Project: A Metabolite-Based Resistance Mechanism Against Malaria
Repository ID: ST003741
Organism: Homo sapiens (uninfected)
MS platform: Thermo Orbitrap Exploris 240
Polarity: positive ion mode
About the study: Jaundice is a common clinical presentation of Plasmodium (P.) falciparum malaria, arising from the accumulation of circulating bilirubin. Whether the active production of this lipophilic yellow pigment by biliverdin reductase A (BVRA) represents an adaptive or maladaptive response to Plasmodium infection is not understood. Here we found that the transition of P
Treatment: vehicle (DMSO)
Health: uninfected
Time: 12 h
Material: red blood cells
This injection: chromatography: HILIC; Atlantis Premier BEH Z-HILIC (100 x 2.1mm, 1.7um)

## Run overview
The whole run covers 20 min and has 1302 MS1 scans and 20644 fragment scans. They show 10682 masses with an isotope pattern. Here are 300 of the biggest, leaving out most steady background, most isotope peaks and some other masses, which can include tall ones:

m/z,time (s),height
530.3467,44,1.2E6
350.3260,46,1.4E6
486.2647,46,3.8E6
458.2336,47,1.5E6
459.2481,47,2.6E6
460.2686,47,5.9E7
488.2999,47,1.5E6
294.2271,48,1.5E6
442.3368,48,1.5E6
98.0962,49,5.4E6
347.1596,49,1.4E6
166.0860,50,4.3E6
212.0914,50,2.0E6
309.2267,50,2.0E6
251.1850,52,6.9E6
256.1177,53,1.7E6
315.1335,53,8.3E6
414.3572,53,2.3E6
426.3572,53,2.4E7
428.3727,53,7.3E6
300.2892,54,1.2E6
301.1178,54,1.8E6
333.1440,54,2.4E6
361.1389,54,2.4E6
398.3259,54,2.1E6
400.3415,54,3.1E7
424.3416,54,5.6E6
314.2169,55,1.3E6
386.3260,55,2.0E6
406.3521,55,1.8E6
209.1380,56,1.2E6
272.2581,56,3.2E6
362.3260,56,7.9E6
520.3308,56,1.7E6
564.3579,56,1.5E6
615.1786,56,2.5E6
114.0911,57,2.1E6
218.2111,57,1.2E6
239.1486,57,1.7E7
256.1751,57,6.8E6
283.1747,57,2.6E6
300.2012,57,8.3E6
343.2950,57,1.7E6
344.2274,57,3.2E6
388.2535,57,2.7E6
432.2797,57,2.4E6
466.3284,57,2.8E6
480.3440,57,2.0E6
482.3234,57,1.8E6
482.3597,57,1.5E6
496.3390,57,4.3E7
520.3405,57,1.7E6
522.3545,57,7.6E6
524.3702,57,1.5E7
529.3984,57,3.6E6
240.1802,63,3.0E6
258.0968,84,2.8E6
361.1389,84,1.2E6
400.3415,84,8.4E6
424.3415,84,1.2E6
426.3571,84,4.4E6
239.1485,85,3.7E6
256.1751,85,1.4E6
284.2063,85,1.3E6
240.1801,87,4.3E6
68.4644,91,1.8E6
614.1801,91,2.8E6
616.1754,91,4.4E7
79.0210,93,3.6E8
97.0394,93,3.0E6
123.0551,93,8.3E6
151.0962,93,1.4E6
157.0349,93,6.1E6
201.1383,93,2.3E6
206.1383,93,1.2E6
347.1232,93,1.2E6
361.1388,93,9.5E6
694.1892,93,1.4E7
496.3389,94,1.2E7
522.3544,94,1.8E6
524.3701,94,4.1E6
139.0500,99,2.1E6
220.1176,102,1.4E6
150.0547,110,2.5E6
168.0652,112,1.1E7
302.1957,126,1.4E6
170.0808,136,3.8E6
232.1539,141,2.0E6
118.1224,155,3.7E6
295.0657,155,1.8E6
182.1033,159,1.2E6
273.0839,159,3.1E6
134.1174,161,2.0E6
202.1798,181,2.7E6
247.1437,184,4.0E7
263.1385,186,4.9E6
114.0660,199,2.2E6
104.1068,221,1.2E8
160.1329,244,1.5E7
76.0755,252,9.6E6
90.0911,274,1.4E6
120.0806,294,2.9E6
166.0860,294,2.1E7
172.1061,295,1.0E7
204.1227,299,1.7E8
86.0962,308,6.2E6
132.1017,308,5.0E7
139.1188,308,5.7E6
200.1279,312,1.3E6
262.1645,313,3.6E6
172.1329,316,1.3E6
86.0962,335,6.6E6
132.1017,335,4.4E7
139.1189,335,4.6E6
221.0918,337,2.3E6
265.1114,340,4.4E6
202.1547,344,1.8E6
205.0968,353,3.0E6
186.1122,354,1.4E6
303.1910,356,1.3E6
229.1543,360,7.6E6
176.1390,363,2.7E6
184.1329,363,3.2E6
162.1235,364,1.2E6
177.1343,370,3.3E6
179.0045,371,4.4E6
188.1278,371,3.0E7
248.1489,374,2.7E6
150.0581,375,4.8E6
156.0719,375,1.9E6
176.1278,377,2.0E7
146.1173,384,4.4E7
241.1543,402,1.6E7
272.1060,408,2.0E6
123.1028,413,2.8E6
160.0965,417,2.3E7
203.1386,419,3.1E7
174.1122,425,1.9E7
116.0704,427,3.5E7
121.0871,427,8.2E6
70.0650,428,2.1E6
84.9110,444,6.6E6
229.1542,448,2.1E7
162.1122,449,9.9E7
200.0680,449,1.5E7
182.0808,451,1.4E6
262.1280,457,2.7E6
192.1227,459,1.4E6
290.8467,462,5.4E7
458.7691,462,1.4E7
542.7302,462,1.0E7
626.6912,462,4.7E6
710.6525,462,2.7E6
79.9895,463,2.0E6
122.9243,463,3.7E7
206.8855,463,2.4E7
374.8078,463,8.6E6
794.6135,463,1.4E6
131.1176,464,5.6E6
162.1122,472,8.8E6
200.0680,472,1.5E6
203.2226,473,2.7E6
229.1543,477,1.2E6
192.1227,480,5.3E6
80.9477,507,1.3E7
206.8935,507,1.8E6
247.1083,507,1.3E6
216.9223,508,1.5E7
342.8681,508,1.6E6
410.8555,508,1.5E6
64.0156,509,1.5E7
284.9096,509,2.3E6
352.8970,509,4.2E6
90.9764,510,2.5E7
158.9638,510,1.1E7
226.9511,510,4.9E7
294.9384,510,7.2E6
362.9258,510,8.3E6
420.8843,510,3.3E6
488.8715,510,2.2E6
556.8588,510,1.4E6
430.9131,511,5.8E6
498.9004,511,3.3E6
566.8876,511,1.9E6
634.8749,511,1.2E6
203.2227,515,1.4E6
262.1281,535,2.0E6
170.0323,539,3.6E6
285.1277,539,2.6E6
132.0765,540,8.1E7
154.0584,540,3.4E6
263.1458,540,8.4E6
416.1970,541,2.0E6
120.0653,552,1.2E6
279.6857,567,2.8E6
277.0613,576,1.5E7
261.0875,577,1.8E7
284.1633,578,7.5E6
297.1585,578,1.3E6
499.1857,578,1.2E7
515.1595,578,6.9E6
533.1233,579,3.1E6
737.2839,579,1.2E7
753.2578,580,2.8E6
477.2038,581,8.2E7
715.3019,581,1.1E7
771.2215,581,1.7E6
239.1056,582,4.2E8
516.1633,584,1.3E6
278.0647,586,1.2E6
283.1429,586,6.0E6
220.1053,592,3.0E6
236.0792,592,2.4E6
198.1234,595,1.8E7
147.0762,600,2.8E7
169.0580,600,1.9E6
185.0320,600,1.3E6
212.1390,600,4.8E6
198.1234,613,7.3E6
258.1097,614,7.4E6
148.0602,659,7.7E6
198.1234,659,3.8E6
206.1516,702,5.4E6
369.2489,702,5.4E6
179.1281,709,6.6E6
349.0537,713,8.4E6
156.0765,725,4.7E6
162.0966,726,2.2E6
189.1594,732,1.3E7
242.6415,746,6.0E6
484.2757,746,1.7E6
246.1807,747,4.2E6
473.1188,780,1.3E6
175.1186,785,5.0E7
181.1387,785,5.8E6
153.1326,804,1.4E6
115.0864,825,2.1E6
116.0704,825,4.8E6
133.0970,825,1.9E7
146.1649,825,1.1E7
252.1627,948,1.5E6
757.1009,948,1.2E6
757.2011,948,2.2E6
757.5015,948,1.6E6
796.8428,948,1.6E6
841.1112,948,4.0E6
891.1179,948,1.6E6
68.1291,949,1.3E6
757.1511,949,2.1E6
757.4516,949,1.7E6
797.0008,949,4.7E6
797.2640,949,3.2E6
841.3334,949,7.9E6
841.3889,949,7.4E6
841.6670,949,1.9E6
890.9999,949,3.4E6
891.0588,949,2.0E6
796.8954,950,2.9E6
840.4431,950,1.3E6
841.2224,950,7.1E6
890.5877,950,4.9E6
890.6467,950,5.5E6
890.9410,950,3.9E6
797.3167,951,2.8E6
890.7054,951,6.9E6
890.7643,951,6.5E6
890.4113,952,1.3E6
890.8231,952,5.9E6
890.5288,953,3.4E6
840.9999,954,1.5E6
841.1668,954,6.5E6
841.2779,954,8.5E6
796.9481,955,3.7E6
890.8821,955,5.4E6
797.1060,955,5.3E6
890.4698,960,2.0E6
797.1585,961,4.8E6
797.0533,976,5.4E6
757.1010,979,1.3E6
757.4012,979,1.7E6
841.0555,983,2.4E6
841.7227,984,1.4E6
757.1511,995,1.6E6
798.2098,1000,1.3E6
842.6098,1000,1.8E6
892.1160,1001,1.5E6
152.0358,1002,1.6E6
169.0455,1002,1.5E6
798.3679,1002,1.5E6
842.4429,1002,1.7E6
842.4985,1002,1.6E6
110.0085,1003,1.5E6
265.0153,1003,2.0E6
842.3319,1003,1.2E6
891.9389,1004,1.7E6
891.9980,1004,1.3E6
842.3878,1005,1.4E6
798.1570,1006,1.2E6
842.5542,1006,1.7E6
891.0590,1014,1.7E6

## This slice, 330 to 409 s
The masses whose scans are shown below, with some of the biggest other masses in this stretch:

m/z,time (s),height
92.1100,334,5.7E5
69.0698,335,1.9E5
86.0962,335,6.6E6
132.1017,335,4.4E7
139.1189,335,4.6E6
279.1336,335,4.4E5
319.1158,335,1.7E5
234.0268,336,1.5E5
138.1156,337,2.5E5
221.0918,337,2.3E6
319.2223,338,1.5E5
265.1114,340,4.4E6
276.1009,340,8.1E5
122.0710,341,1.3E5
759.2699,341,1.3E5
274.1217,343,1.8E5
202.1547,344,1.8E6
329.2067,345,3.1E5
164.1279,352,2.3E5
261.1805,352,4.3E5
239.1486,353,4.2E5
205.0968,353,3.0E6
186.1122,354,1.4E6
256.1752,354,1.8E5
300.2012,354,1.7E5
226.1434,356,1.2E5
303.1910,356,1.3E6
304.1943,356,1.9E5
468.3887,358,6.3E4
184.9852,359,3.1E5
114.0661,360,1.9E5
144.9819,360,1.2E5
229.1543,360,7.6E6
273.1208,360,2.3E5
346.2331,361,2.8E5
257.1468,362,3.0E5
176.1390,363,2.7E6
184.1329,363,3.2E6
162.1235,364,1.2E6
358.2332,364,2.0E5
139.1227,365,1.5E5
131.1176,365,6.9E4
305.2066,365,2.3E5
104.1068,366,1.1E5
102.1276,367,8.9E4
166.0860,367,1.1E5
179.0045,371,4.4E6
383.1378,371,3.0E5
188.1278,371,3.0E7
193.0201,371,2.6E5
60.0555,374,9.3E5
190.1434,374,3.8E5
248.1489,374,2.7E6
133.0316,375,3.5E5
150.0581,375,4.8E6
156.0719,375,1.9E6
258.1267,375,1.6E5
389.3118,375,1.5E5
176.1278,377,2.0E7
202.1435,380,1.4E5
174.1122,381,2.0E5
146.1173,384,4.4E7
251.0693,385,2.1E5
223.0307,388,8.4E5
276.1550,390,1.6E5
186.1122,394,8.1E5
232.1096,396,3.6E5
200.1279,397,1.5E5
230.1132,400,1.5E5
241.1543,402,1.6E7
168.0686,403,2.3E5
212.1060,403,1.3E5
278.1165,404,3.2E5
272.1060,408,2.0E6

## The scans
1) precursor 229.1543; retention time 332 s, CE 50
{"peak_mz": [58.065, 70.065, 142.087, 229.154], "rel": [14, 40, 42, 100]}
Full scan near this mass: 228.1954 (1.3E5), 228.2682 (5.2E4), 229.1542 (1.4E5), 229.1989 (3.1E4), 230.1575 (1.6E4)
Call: C11H21N2O3+; most likely C11H20N2O3 as [M+H]+. No structure assigned. Estimated probability 0.72. Class: Carboxylic acids and derivatives.
Peak formulas, by exact mass: 58.065 C3H8N+; 70.065 C4H8N+; 142.087 C7H12NO2+ (loss of C4H9NO); 229.154 precursor

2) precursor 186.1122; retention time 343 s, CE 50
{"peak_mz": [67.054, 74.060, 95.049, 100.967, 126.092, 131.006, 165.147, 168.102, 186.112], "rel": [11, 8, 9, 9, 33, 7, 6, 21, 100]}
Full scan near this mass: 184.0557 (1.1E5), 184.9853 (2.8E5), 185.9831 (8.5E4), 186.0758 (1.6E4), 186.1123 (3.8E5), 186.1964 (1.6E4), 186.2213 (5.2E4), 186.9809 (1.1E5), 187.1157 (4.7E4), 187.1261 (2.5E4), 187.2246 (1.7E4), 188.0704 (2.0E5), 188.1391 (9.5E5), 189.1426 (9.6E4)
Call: C9H16NO3+; most likely C9H15NO3 as [M+H]+. No structure assigned. Estimated probability 0.97.
Chance of each structure for C9H15NO3 [M+H]+: Ecgonine, CN1C2CCC1C(C(=O)O)C(O)C2 (31%); none of these (69%)
Peak formulas, by exact mass: 67.054 C5H7+; 74.060 C3H8NO+; 95.049 C6H7O+ (loss of C3H9NO2); 126.092 C7H12NO+ (loss of C2H4O2); 168.102 C9H14NO2+ (loss of H2O); 186.112 precursor

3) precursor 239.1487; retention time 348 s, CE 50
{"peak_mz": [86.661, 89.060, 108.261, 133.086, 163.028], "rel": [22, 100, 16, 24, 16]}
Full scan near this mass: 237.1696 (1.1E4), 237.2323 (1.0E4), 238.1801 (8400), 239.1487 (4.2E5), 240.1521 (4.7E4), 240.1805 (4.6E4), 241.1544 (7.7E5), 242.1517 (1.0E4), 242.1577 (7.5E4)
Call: C10H23O6+; most likely C10H22O6 as [M+H]+. No structure assigned. Estimated probability 0.81.
Chance of each structure for C10H22O6 [M+H]+: pentaethylene glycol, OCCOCCOCCOCCOCCO (48%); COCC(O)COCCOCCOCCO (3%); none of these (49%)
Peak formulas, by exact mass: 89.060 C4H9O2+; 133.086 C6H13O3+

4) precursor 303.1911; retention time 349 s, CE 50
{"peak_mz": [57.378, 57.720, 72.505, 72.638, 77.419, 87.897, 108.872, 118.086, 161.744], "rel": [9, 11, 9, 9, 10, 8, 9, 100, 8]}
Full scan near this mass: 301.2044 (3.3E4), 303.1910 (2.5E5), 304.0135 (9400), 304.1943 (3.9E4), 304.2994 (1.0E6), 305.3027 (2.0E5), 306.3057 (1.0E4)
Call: Tentative composition C14H27N2O5+. Estimated probability 0.87.
Peak formulas, by exact mass: 118.086 C5H12NO2+

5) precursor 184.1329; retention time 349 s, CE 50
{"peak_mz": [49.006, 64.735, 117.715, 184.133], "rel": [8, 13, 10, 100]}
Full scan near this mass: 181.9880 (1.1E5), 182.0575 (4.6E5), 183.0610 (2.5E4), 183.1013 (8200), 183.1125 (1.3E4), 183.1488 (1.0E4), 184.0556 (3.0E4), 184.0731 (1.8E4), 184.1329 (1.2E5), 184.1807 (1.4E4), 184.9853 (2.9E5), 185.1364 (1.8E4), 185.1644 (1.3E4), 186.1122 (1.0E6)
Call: Tentative composition C10H18NO2+. This scan alone may not settle the call.

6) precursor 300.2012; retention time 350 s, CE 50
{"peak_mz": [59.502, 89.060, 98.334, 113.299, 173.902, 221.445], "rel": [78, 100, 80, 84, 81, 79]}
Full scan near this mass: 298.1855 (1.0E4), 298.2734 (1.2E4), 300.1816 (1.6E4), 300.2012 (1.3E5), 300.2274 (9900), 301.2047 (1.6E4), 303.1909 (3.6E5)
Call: Tentative composition C12H30NO7+. This ion alone may not settle the call. Much of the strong signal is not assigned to this ion.

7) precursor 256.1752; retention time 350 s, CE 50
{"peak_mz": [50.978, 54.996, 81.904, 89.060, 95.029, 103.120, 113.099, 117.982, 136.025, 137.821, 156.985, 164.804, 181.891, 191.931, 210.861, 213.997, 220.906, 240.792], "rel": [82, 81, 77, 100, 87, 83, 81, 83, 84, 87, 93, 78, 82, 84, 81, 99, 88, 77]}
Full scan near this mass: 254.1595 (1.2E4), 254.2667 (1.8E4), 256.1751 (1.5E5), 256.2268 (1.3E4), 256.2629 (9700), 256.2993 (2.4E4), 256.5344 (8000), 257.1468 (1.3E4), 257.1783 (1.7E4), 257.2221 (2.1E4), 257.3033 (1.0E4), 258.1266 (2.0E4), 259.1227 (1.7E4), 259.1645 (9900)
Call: Ion formula C10H26NO6+; adduct and structure open. This ion alone may not settle the call. Much of the strong signal is not assigned to this ion.

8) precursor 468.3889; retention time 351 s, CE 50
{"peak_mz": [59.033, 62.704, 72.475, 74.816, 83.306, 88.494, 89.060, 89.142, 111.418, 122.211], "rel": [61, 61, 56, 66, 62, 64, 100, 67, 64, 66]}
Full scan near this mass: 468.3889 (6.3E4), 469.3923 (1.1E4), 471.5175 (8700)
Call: Tentative composition C24H54NO7+. This scan alone may not settle the call. Much of the strong signal is not assigned to this ion.

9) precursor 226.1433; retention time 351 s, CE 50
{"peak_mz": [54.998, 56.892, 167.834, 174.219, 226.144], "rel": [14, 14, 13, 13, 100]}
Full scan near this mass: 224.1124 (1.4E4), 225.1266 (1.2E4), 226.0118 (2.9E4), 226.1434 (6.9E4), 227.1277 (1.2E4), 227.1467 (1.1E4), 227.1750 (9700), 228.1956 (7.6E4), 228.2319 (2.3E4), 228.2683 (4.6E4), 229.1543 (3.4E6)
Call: Tentative composition C12H20NO3+.

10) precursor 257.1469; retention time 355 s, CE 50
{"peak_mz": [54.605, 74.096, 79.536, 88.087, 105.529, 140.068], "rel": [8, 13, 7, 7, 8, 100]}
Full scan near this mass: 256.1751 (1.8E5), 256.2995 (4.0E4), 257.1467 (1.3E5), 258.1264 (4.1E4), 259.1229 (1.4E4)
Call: Tentative composition C10H22N2NaO4+. Estimated probability 0.51.
Peak formulas, by exact mass: 74.096 C4H12N+; 140.068 C5H11NNaO2+

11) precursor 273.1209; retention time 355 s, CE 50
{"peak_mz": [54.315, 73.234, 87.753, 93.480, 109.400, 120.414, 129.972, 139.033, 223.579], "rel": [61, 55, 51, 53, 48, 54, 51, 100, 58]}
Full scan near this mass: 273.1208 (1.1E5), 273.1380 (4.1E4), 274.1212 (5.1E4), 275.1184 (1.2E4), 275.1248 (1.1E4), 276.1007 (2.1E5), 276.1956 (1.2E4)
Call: Tentative composition C10H22KN2O4+. This ion alone may not settle the call. Much of the strong signal is not assigned to this ion.

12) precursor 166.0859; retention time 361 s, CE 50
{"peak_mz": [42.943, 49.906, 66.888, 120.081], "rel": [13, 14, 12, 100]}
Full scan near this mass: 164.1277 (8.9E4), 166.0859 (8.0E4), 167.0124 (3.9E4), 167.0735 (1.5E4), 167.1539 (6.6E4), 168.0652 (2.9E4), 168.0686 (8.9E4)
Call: C9H12NO2+; most likely C9H11NO2 as [M+H]+. No structure assigned. Estimated probability 0.90.
Chance of each structure for C9H11NO2 [M+H]+: Phenylalanine, NC(Cc1ccccc1)C(=O)O (14%); none of these (86%)
Peak formulas, by exact mass: 120.081 C8H10N+ (loss of CH2O2)

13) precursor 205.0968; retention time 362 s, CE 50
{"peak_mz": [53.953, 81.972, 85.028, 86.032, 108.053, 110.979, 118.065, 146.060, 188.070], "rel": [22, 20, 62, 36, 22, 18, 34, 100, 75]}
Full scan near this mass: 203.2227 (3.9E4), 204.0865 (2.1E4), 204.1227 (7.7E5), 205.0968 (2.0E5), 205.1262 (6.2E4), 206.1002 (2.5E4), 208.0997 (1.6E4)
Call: Likely Tryptophan, NC(Cc1c[nH]c2ccccc12)C(=O)O (C11H12N2O2, [M+H]+). Estimated probability 0.85.
Chance of each structure for C11H12N2O2 [M+H]+: Tryptophan, NC(Cc1c[nH]c2ccccc12)C(=O)O (85%); none of these (15%)
Peak formulas, by exact mass: 85.028 C4H5O2+; 118.065 C8H8N+ (loss of C3H5NO2); 146.060 C9H8NO+ (loss of C2H5NO); 188.070 C11H10NO2+ (loss of NH3)

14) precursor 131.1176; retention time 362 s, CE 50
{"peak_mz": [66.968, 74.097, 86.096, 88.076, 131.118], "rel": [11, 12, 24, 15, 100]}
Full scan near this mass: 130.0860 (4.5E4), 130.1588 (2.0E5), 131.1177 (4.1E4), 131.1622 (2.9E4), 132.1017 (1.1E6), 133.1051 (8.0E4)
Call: C6H15N2O+; most likely C6H14N2O as [M+H]+. No structure assigned. Estimated probability 0.89.
Chance of each structure for C6H14N2O [M+H]+: 2-(ethylamino)butanamide, CCNC(CC)C(N)=O (5%); isoleucinamide, CCC(C)C(N)C(N)=O (3%); N-(diethylaminomethyl)formamide, CCN(CC)CNC=O (3%); none of these (89%)
Peak formulas, by exact mass: 74.097 C4H12N+ (loss of C2H3NO); 86.096 C5H12N+ (loss of CH3NO); 88.076 C4H10NO+ (loss of C2H5N); 131.118 precursor

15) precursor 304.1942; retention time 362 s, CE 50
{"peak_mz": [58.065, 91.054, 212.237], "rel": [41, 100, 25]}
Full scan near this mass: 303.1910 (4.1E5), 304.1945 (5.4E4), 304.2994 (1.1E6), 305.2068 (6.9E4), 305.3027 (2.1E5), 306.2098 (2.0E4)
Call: Tentative composition C14H27N2O5+. What was isolated is the M+1 isotope of that ion. Estimated probability 0.77. The spectrum may be mixed.

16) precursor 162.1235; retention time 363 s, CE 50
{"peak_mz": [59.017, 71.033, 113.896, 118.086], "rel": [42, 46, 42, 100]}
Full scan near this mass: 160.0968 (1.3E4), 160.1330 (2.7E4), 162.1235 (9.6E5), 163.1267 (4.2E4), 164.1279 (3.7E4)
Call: Tentative composition C6H16N3O2+. Much of the strong signal is not assigned to this ion.

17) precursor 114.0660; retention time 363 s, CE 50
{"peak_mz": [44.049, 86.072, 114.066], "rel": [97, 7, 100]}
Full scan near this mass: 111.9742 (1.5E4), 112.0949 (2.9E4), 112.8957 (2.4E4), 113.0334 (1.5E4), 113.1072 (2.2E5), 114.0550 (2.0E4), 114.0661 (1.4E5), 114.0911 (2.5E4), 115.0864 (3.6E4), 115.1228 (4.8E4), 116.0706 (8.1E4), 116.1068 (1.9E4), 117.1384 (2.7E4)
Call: Likely Creatinine, CN1CC(=O)NC1=N (C4H7N3O, [M+H]+). Estimated probability 0.85.
Chance of each structure for C4H7N3O [M+H]+: Creatinine, CN1CC(=O)NC1=N (85%); none of these (15%)
Peak formulas, by exact mass: 44.049 C2H6N+ (loss of C2H2N2O); 86.072 C3H8N3+ (loss of CO); 114.066 precursor

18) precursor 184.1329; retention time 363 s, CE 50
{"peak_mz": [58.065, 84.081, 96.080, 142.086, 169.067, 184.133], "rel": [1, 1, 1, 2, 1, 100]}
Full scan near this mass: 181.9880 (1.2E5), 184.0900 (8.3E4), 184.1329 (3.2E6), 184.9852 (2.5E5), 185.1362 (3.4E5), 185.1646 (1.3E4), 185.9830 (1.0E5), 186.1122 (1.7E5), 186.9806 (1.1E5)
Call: Ion formula C10H18NO2+; adduct and structure open. Estimated probability 0.98.
Peak formulas, by exact mass: 58.065 C3H8N+; 84.081 C5H10N+; 96.080 C6H10N+ (loss of C4H8O2); 142.086 C7H12NO2+ (loss of C3H6); 184.133 precursor

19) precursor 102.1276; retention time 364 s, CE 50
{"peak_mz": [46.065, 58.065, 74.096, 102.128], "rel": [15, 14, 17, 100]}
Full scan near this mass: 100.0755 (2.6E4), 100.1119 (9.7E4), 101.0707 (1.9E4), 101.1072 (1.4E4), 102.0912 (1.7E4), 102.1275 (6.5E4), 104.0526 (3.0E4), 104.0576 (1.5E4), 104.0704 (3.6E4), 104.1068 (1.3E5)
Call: [M+H]+ of C6H15N; a weak lead is Triethylamine, CCN(CC)CC or something close to it. Estimated probability 0.51. Class: Organonitrogen compounds.
Chance of each structure for C6H15N [M+H]+: Triethylamine, CCN(CC)CC (48%); none of these (52%)
Peak formulas, by exact mass: 46.065 C2H8N+ (loss of C4H8); 58.065 C3H8N+ (loss of C3H8); 74.096 C4H12N+ (loss of C2H4); 102.128 precursor

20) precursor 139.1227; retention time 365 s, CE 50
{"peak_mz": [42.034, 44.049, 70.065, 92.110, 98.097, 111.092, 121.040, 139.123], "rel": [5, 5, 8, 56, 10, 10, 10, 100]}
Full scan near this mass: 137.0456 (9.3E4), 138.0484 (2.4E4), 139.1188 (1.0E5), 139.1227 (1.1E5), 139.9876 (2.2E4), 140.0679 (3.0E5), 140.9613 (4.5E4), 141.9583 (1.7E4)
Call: Ion formula C8H15N2+; adduct and structure open.

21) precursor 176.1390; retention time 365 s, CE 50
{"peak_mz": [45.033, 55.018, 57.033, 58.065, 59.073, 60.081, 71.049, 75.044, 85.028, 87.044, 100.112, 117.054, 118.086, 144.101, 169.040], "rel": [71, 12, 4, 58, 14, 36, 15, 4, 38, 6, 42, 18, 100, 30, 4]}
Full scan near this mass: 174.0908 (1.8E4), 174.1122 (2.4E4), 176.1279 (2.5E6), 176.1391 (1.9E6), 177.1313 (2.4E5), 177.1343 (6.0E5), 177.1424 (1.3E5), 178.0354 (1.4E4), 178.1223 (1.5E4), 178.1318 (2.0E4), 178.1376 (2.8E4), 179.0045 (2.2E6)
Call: Tentative composition C7H18N3O2+. This scan alone may not settle the call. Estimated probability 0.81. The spectrum may be mixed.
Peak formulas, by exact mass: 45.033 C2H5O+; 55.018 C3H3O+; 57.033 C3H5O+; 58.065 C3H8N+; 60.081 C3H10N+; 71.049 C4H7O+; 75.044 C3H7O2+; 85.028 C4H5O2+; 87.044 C4H7O2+ (loss of C3H11N3); 100.112 C6H14N+ (loss of CH4N2O2); 118.086 C5H12NO2+ (loss of C2H6N2)

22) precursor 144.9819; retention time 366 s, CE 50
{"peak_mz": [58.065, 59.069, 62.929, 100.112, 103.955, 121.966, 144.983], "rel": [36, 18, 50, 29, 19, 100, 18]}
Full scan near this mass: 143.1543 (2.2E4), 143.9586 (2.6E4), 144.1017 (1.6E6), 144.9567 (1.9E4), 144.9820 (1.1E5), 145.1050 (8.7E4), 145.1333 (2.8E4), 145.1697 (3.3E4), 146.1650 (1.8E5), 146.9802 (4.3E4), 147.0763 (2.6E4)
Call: Reads as inorganic or metal-containing ion. This scan alone may not settle the call. Estimated probability 0.78. The spectrum may be mixed.

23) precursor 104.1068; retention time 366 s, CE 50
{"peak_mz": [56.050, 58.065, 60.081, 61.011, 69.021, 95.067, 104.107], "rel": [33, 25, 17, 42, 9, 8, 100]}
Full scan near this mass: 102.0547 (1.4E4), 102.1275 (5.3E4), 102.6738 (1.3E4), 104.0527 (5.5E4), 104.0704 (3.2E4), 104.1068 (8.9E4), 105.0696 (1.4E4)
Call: Ion formula C5H14NO+; adduct and structure open. Estimated probability 0.98. Class: Organonitrogen compounds.
Peak formulas, by exact mass: 56.050 C3H6N+; 58.065 C3H8N+ (loss of C2H6O); 60.081 C3H10N+ (loss of C2H4O); 104.107 precursor

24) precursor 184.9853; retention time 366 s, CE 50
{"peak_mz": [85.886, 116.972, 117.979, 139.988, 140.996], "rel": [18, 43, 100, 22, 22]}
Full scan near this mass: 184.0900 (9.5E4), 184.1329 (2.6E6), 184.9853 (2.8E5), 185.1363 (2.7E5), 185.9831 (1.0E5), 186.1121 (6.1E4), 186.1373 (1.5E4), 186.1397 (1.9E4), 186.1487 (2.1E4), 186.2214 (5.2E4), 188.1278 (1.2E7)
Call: Reads as inorganic or metal-containing ion. Estimated probability 0.65.

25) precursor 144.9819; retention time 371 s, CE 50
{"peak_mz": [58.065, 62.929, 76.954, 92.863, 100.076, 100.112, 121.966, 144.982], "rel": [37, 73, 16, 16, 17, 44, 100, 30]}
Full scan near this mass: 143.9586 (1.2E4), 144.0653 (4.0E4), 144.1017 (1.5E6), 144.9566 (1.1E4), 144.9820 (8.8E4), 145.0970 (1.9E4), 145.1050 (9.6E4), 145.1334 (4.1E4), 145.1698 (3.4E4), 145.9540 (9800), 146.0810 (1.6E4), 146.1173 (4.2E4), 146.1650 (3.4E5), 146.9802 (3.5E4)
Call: Reads as inorganic or metal-containing ion. This scan alone may not settle the call. Estimated probability 0.78. The spectrum may be mixed.

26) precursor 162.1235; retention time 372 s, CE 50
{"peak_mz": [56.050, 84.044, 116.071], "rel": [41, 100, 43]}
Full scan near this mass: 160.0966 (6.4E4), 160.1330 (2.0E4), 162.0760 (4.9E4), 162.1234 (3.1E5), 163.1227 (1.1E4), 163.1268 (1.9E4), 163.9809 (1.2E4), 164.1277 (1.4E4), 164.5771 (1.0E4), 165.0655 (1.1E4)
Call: Ion formula C6H16N3O2+; adduct and structure open. Estimated probability 0.98.
Peak formulas, by exact mass: 56.050 C3H6N+; 84.044 C4H6NO+; 116.071 C5H10NO2+ (loss of CH6N2)

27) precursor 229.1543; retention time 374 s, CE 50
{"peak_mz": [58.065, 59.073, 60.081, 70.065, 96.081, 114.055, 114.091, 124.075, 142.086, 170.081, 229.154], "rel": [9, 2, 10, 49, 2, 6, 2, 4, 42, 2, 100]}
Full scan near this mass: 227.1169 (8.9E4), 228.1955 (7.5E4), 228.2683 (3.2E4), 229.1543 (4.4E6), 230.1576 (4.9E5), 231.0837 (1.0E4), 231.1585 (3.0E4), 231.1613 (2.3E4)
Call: Tentatively Tmap, CC(C(=O)N1CCCC1C(=O)[O-])[N+](C)(C)C (C11H21N2O3, [M]+). Estimated probability 0.70.
Chance of each structure for C11H20N2O3 [M]+: Tmap, CC(C(=O)N1CCCC1C(=O)[O-])[N+](C)(C)C (70%); none of these (30%)
Peak formulas, by exact mass: 58.065 C3H8N+; 60.081 C3H10N+; 70.065 C4H8N+; 96.081 C6H10N+; 114.055 C5H8NO2+; 114.091 C6H12NO+; 124.075 C7H10NO+; 142.086 C7H12NO2+ (loss of C4H9NO); 229.154 precursor

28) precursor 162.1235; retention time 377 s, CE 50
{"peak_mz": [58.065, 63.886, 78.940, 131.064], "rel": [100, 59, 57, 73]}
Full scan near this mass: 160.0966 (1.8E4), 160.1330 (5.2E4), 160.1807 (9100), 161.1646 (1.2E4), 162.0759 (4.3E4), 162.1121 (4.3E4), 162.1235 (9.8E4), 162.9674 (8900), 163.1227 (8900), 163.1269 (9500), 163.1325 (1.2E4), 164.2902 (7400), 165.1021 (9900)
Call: Ion formula C6H16N3O2+; adduct and structure open. This scan alone may not settle the call.

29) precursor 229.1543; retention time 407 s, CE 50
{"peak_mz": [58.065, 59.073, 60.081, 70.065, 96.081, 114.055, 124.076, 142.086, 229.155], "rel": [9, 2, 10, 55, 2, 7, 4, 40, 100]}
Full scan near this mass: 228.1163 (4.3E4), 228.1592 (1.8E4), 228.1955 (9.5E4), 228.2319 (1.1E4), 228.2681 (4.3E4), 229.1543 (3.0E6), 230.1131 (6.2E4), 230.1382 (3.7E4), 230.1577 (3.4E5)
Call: Tentatively Tmap, CC(C(=O)N1CCCC1C(=O)[O-])[N+](C)(C)C (C11H21N2O3, [M]+). Estimated probability 0.70. Class: Carboxylic acids and derivatives.
Chance of each structure for C11H20N2O3 [M]+: Tmap, CC(C(=O)N1CCCC1C(=O)[O-])[N+](C)(C)C (70%); none of these (30%)
Peak formulas, by exact mass: 58.065 C3H8N+; 60.081 C3H10N+; 70.065 C4H8N+; 114.055 C5H8NO2+; 124.076 C7H10NO+; 142.086 C7H12NO2+ (loss of C4H9NO); 229.155 precursor

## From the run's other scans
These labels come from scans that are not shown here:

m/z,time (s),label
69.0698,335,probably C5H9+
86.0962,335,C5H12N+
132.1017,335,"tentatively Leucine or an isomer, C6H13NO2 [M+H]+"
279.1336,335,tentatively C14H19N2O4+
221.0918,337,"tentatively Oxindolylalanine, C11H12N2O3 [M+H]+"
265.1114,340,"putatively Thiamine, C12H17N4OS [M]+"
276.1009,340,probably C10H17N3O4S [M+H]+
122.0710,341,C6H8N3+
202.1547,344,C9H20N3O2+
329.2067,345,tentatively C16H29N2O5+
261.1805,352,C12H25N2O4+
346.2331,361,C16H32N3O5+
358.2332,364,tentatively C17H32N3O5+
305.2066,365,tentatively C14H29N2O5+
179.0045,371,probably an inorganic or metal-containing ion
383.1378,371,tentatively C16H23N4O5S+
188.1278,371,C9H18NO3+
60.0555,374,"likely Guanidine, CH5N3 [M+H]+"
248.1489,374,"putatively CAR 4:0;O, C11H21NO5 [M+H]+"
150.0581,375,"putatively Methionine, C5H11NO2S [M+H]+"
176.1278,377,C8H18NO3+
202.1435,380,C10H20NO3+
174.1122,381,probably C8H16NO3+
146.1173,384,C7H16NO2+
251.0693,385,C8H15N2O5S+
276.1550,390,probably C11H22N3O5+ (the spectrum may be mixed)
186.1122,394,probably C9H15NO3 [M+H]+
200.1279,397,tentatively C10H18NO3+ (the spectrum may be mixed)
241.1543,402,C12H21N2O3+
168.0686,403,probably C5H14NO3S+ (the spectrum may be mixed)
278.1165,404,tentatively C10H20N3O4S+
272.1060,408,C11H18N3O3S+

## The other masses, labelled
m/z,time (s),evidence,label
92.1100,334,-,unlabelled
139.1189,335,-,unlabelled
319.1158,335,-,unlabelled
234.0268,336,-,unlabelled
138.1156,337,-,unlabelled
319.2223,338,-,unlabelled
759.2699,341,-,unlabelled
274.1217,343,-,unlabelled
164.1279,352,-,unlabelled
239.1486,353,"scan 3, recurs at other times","probably C10H22O6 [M+H]+ (perhaps background, or a peak's tail)"
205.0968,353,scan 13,"likely Tryptophan, C11H12N2O2 [M+H]+"
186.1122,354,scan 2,probably C9H15NO3 [M+H]+
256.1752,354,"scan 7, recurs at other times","probably C10H26NO6+ (the spectrum may be mixed) (perhaps background, or a peak's tail)"
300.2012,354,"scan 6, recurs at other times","tentatively C12H30NO7+ (the spectrum may be mixed) (perhaps background, or a peak's tail)"
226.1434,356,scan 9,tentatively C12H20NO3+
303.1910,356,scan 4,tentatively C14H27N2O5+
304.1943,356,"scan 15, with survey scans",probably an isotope peak of 303.1910
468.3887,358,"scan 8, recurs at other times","tentatively C24H54NO7+ (the spectrum may be mixed) (perhaps background, or a peak's tail)"
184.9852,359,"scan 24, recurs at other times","probably an inorganic or metal-containing ion (perhaps background, or a peak's tail)"
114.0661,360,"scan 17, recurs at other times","likely Creatinine, C4H7N3O [M+H]+ (perhaps background, or a peak's tail)"
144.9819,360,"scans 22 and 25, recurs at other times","probably an inorganic or metal-containing ion (perhaps background, or a peak's tail)"
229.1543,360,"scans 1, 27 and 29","tentatively Tmap, C11H21N2O3 [M]+"
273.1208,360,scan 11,tentatively C10H22KN2O4+ (the spectrum may be mixed)
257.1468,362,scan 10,tentatively C10H22N2NaO4+
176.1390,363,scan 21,tentatively C7H18N3O2+ (the spectrum may be mixed)
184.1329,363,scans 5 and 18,tentatively C10H18NO2+
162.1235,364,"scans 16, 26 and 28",tentatively C6H16N3O2+ (the spectrum may be mixed)
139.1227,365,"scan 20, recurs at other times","probably C8H15N2+ (perhaps background, or a peak's tail)"
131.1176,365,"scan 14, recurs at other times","probably C6H14N2O [M+H]+ (perhaps background, or a peak's tail)"
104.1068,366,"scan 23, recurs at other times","C5H14NO+ (perhaps background, or a peak's tail)"
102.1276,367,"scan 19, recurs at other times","tentatively Triethylamine or an isomer, C6H15N [M+H]+, usually a lab contaminant (perhaps background, or a peak's tail)"
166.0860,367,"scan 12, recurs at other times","probably C9H11NO2 [M+H]+ (perhaps background, or a peak's tail)"
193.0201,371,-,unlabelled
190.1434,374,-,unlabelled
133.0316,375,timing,probably [M+H-NH3]+ of the molecule that gives 150.0581 (putatively Methionine)
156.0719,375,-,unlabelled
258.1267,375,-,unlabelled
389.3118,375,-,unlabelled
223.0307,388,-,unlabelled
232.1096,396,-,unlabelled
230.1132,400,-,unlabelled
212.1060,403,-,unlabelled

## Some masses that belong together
- At 375 s, 2 masses probably come from one molecule, putatively Methionine (C5H11NO2S): 150.0581 [M+H]+ and 133.0316 [M+H-NH3]+.